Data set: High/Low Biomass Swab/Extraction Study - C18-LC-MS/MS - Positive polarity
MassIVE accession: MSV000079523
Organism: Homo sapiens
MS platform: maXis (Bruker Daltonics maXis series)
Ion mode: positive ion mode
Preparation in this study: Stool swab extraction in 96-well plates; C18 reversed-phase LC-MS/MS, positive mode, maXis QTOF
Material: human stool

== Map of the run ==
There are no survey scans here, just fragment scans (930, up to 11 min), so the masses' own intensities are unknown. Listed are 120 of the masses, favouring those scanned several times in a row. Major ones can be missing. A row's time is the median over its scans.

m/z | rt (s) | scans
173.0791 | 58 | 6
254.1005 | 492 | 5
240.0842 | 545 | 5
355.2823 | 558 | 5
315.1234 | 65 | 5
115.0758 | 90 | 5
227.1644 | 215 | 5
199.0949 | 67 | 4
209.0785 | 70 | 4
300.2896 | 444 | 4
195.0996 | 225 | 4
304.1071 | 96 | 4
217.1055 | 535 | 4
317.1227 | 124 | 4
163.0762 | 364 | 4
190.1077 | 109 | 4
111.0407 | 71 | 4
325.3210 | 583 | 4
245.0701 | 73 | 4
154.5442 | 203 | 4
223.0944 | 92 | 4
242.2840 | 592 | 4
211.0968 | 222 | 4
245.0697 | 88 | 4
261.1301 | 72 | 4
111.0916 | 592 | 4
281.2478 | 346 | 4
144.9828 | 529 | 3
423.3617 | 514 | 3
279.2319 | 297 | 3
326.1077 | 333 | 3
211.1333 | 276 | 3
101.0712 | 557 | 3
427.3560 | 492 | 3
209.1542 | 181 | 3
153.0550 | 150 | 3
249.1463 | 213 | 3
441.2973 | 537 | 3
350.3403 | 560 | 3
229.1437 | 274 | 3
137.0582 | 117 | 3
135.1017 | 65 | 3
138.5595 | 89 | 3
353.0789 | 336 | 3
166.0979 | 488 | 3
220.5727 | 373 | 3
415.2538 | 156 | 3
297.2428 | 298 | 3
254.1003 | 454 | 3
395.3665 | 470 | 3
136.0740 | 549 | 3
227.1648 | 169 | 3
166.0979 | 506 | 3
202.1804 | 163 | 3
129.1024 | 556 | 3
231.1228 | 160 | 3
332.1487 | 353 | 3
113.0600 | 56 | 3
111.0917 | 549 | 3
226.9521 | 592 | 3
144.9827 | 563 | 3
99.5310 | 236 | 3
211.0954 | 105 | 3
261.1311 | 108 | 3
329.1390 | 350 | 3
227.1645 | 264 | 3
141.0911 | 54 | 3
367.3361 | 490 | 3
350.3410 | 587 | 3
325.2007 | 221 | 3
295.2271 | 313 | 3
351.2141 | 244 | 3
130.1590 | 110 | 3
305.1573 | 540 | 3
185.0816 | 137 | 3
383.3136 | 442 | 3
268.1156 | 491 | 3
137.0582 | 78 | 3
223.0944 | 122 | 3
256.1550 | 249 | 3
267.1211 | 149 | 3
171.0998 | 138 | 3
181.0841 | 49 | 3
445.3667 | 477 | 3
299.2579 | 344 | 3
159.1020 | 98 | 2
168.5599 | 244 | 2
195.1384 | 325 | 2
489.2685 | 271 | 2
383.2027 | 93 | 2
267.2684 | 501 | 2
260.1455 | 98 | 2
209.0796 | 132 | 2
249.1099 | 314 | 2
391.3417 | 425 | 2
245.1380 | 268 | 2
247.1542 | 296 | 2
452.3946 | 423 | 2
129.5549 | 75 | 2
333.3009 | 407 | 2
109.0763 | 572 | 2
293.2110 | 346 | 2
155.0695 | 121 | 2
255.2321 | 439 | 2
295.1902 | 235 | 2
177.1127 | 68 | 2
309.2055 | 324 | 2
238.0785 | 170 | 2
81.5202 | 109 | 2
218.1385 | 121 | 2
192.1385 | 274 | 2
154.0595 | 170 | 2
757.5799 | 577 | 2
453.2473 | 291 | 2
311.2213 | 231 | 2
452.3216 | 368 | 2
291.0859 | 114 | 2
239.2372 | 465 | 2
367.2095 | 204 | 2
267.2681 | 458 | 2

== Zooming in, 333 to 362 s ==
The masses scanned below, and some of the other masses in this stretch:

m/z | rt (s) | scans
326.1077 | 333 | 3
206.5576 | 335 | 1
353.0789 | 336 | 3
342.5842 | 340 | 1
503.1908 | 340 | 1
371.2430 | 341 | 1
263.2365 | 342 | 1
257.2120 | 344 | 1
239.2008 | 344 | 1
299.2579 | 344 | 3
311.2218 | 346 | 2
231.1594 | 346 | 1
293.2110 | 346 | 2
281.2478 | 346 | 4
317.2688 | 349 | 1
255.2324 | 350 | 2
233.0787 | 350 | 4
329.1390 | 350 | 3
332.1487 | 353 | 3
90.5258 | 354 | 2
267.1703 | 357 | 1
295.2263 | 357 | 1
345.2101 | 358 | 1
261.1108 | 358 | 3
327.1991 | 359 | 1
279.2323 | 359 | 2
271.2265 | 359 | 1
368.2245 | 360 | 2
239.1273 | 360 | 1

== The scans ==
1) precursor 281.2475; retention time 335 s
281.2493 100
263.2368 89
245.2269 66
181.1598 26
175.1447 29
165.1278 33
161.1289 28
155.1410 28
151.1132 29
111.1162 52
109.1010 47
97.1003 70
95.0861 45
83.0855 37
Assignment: Likely the lipid FA 18:2 (C18H32O2, [M+H]+).
Peak assignments:
- m/z 281.2493 C18H33O2+ (precursor)
- m/z 263.2368 C18H31O+
- m/z 245.2269 C18H29+
- m/z 181.1598 C12H21O+
- m/z 165.1278 C11H17O+
- m/z 151.1132 C10H15O+
- m/z 111.1162 C8H15+
- m/z 109.1010 C8H13+
- m/z 97.1003 C7H13+
- m/z 95.0861 C7H11+
- m/z 83.0855 C6H11+

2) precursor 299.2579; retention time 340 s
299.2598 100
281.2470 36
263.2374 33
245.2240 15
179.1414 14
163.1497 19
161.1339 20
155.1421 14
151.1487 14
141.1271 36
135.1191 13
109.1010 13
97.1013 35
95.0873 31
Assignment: Ion formula C18H35O3+; adduct and structure open.
Peak assignments:
- m/z 299.2598 C18H35O3+ (precursor)
- m/z 281.2470 C18H33O2+
- m/z 263.2374 C18H31O+
- m/z 163.1497 C12H19+
- m/z 161.1339 C12H17+
- m/z 155.1421 C10H19O+
- m/z 151.1487 C11H19+
- m/z 141.1271 C9H17O+
- m/z 109.1010 C8H13+
- m/z 97.1013 C7H13+

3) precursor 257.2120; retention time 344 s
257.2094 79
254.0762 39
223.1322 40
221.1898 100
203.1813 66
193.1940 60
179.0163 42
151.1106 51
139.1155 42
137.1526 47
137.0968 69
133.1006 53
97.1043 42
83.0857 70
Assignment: Ion formula probably C15H29O3+. Some main peaks are unassigned, so the spectrum may be mixed.

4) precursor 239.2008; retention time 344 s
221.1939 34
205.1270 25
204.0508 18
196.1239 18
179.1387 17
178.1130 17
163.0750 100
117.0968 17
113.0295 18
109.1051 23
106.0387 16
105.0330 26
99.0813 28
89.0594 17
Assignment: Ion formula probably C15H27O2+. Some main peaks are unassigned, so the spectrum may be mixed.

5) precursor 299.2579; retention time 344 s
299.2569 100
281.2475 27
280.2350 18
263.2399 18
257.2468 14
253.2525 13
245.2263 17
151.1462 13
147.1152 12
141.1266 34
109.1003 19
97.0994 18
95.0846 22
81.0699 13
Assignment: Ion formula C18H35O3+; adduct and structure open.

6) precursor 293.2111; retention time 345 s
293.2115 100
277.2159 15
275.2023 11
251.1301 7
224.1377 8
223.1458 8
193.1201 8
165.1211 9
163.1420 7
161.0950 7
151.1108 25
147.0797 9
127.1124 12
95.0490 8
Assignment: Ion formula probably C18H29O3+.

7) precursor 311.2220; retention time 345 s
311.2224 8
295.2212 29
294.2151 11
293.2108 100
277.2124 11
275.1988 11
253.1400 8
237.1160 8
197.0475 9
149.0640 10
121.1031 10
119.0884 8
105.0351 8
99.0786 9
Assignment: Ion formula probably C18H31O4+.
Peak assignments:
- m/z 311.2224 C18H31O4+ (precursor)
- m/z 293.2108 C18H29O3+
- m/z 275.1988 C18H27O2+
- m/z 105.0351 C7H5O+
Structure candidates for C18H30O4 [M+H]+, most likely first:
- Plymuthipyranone B, CCCCCCCCCC1CC(=O)C(=C(O)CCC)C(=O)O1: 13%
- 3-(1-hydroxyoctylidene)-6-pentyloxane-2,4-dione, CCCCCCCC(O)=C1C(=O)CC(CCCCC)OC1=O: 5%
- not listed: 82%

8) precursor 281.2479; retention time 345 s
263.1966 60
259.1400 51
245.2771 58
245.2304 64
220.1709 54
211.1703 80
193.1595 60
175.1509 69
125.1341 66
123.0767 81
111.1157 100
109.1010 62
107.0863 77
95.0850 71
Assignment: Ion formula C18H33O2+; adduct and structure open.

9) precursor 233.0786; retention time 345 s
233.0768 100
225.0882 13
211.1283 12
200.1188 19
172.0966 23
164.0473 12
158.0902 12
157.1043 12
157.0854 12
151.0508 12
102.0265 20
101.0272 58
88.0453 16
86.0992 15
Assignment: Ion formula probably C11H14NaO4+. This ion alone may not settle the call. Some main peaks are unassigned, so the spectrum may be mixed.

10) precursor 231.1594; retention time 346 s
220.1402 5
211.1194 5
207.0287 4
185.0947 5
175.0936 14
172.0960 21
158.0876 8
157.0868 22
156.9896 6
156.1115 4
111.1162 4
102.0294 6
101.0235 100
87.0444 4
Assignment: C12H23O4+; most likely C12H22O4 as [M+H]+. No structure assigned. A better scan would help confirm this.
Peak assignments:
- m/z 157.0868 C8H13O3+
- m/z 101.0235 C4H5O3+
- m/z 87.0444 C4H7O2+
Structure candidates for C12H22O4 [M+H]+, most likely first:
- Dibutyl succinate, CCCCOC(=O)CCC(=O)OCCCC: 40%
- 4-octoxy-4-oxobutanoic acid, CCCCCCCCOC(=O)CCC(=O)O: 3%
- not listed: 57%

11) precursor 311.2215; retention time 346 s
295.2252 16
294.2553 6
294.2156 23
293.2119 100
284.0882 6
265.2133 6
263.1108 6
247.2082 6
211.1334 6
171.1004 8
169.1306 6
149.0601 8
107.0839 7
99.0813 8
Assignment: C18H31O4+; most likely C18H30O4 as [M+H]+. No structure assigned.
Peak assignments:
- m/z 293.2119 C18H29O3+
- m/z 247.2082 C17H27O+
- m/z 211.1334 C12H19O3+
- m/z 171.1004 C9H15O3+
- m/z 149.0601 C9H9O2+
- m/z 99.0813 C6H11O+

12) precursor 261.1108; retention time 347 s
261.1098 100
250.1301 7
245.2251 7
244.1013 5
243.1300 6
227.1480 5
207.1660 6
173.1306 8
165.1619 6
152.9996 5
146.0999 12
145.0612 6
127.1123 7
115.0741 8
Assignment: Ion formula C13H18NaO4+; adduct and structure open. This ion alone may not settle the call.

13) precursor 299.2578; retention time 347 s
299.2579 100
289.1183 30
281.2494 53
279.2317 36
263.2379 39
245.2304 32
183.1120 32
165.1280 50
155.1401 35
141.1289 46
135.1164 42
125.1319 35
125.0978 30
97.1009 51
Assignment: Ion formula C18H35O3+; adduct and structure open. Some main peaks are unassigned, so the spectrum may be mixed.

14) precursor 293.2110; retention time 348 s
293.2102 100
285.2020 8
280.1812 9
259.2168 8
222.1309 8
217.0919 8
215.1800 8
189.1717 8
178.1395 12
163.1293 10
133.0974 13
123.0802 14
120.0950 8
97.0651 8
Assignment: Ion formula probably C18H29O3+. A better scan would help confirm this.

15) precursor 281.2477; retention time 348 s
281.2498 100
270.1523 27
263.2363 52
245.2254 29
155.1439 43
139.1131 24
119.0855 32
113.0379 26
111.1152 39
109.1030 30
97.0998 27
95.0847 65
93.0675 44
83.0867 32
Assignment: Ion formula C18H33O2+; adduct and structure open.

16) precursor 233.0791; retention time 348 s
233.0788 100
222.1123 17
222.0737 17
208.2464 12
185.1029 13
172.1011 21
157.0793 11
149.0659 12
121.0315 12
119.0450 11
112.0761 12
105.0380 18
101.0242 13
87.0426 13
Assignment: Ion formula probably C11H14NaO4+. This ion alone may not settle the call. Some main peaks are unassigned, so the spectrum may be mixed.

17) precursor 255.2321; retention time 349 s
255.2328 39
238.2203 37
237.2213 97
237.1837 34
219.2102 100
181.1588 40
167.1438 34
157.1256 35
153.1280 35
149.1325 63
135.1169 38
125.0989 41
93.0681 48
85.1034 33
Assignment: Ion formula C16H31O2+; adduct and structure open. Some main peaks are unassigned, so the spectrum may be mixed.

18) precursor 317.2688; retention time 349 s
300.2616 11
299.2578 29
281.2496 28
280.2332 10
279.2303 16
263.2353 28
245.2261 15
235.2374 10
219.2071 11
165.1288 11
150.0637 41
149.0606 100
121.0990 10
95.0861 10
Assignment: C18H37O4+; most likely C18H36O4 as [M+H]+. No structure assigned.

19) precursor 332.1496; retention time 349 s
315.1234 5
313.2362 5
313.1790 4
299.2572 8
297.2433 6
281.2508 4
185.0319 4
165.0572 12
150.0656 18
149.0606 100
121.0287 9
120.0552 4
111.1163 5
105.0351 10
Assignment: C18H22NO5+; most likely C18H21NO5 as [M+H]+. No structure assigned.
Peak assignments:
- m/z 315.1234 C18H19O5+
- m/z 149.0606 C9H9O2+
- m/z 121.0287 C7H5O2+
- m/z 111.1163 C8H15+
- m/z 105.0351 C7H5O+

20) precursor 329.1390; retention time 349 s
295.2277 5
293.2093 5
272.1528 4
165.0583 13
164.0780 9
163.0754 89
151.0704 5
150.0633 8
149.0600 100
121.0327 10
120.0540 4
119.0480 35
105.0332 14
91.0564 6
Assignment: Ion formula probably C19H21O5+. A better scan would help confirm this.
Peak assignments:
- m/z 163.0754 C10H11O2+
- m/z 149.0600 C9H9O2+
- m/z 119.0480 C8H7O+
- m/z 105.0332 C7H5O+

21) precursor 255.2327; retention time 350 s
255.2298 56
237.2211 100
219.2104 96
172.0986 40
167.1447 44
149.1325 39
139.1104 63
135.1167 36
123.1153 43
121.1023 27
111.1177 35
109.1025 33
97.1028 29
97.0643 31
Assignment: Ion formula C16H31O2+; adduct and structure open.
Peak assignments:
- m/z 255.2298 C16H31O2+ (precursor)
- m/z 237.2211 C16H29O+
- m/z 219.2104 C16H27+
- m/z 167.1447 C11H19O+
- m/z 139.1104 C9H15O+
- m/z 135.1167 C10H15+
- m/z 121.1023 C9H13+
- m/z 111.1177 C8H15+
- m/z 109.1025 C8H13+
- m/z 97.0643 C6H9O+

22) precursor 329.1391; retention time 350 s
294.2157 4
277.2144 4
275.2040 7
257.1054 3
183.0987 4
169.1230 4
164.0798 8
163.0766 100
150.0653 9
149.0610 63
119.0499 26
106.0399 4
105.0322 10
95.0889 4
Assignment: [M+H]+ of C19H20O5; best candidate, uncertain: 2-(2-benzoyloxyethoxy)ethyl 4-methylbenzoate, Cc1ccc(C(=O)OCCOCCOC(=O)c2ccccc2)cc1.
Peak assignments:
- m/z 163.0766 C10H11O2+
- m/z 149.0610 C9H9O2+
- m/z 119.0499 C8H7O+
- m/z 105.0322 C7H5O+
Structure candidates for C19H20O5 [M+H]+, most likely first:
- 2-(2-benzoyloxyethoxy)ethyl 4-methylbenzoate, Cc1ccc(C(=O)OCCOCCOC(=O)c2ccccc2)cc1: 58%
- not listed: 42%

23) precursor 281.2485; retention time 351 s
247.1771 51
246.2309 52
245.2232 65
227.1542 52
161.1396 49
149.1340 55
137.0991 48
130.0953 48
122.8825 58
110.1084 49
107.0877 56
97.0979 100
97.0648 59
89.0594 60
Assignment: Ion formula probably C18H33O2+. Some main peaks are unassigned, so the spectrum may be mixed.

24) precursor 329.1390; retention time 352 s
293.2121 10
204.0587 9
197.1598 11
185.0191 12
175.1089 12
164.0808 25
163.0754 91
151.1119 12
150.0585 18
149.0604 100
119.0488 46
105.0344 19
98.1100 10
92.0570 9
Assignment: Ion formula probably C19H21O5+.
Peak assignments:
- m/z 163.0754 C10H11O2+
- m/z 151.1119 C10H15O+
- m/z 149.0604 C9H9O2+
- m/z 119.0488 C8H7O+
- m/z 105.0344 C7H5O+
Structure candidates for C19H22O6 [M+H-H2O]+, most likely first:
- Hirsutanonol, O=C(CCc1ccc(O)c(O)c1)CC(O)CCc1ccc(O)c(O)c1: 20%
- not listed: 80%

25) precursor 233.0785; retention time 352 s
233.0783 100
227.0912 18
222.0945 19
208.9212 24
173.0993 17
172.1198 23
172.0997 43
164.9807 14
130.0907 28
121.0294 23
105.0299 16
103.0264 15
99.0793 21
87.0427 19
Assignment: Ion formula probably C11H14NaO4+. This ion alone may not settle the call. Some main peaks are unassigned, so the spectrum may be mixed.

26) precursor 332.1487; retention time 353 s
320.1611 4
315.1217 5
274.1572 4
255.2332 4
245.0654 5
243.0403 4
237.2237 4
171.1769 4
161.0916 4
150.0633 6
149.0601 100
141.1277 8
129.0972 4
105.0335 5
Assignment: Ion formula probably C18H22NO5+.
Peak assignments:
- m/z 315.1217 C18H19O5+
- m/z 149.0601 C9H9O2+
- m/z 141.1277 C9H17O+
- m/z 105.0335 C7H5O+

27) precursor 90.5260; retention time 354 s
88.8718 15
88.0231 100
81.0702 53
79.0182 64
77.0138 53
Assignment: No confident match or formula.

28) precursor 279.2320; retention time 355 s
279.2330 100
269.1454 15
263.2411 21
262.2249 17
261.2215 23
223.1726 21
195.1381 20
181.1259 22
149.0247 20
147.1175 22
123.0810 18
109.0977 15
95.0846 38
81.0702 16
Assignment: Ion formula C18H31O2+; adduct and structure open. Some main peaks are unassigned, so the spectrum may be mixed.

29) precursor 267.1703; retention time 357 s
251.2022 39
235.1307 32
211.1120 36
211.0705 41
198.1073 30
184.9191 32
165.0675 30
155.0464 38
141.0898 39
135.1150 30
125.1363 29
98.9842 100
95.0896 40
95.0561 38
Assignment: Ion formula probably C12H28O4P+. A better scan would help confirm this. Some main peaks are unassigned, so the spectrum may be mixed.

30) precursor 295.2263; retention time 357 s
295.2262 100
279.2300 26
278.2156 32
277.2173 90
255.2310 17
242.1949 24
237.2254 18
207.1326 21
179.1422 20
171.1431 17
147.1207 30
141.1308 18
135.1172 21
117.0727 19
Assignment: Ion formula probably C18H31O3+.

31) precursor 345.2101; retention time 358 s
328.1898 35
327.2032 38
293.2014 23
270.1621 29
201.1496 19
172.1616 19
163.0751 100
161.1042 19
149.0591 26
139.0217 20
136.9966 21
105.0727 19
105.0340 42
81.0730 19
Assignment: Ion formula probably C21H29O4+. A better scan would help confirm this. Some main peaks are unassigned, so the spectrum may be mixed.

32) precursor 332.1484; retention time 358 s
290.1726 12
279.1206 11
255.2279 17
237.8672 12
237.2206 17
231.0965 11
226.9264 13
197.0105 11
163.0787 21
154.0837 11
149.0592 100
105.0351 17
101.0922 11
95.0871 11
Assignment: Ion formula probably C18H22NO5+. A better scan would help confirm this.

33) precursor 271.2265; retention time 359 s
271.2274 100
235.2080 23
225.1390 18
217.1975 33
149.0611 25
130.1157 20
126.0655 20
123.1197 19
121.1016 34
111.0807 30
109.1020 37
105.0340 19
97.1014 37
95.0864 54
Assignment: Ion formula probably C16H31O3+.

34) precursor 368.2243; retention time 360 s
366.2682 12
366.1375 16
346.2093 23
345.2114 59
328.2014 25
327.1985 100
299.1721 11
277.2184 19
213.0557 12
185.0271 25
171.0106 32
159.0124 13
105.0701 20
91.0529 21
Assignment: Fragments with one fitting formula: 105.0701 C8H9+.

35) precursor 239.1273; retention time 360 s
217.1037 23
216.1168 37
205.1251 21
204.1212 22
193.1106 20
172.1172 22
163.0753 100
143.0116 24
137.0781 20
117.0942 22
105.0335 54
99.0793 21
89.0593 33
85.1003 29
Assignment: Ion formula probably C13H19O4+. A better scan would help confirm this. Some main peaks are unassigned, so the spectrum may be mixed.

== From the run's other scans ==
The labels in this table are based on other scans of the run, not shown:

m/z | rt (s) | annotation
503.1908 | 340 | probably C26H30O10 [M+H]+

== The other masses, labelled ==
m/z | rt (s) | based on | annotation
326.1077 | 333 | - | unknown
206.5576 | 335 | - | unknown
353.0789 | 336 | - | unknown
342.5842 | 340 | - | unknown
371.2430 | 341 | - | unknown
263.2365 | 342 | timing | probably [M+H-H2O]+ of the molecule that gives 281.2478 (likely FA 18:2)
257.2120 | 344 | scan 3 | tentatively C15H29O3+ (the spectrum may be mixed)
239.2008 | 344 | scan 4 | tentatively C15H27O2+ (the spectrum may be mixed)
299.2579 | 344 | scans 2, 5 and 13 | C18H35O3+
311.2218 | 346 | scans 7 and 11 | probably C18H30O4 [M+H]+
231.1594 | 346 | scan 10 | probably C12H22O4 [M+H]+
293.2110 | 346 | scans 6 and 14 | tentatively C18H29O3+
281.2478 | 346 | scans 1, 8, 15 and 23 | likely FA 18:2, C18H32O2 [M+H]+
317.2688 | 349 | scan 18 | probably C18H36O4 [M+H]+
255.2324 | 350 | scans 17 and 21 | probably C16H31O2+ (the spectrum may be mixed)
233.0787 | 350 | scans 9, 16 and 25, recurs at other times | tentatively C11H14NaO4+ (the spectrum may be mixed) (perhaps background, or a peak's tail)
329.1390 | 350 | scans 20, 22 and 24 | tentatively 2-(2-benzoyloxyethoxy)ethyl 4-methylbenzoate, C19H20O5 [M+H]+, usually a lab contaminant
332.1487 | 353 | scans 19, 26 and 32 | probably C18H21NO5 [M+H]+
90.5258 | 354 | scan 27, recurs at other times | unknown (perhaps background, or a peak's tail)
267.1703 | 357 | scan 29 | tentatively C12H28O4P+ (the spectrum may be mixed)
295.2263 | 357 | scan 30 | tentatively C18H31O3+
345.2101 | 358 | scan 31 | tentatively C21H29O4+ (the spectrum may be mixed)
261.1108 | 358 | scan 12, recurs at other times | probably C13H18NaO4+ (perhaps background, or a peak's tail)
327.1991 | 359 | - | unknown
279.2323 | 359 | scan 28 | probably C18H31O2+ (the spectrum may be mixed)
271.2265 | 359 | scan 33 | tentatively C16H31O3+
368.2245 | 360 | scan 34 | unknown
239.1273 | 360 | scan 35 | tentatively C13H19O4+ (the spectrum may be mixed)

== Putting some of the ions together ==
- At 346 s, 2 masses probably come from one molecule, likely FA 18:2 (C18H32O2): 281.2478 [M+H]+ and 263.2365 [M+H-H2O]+.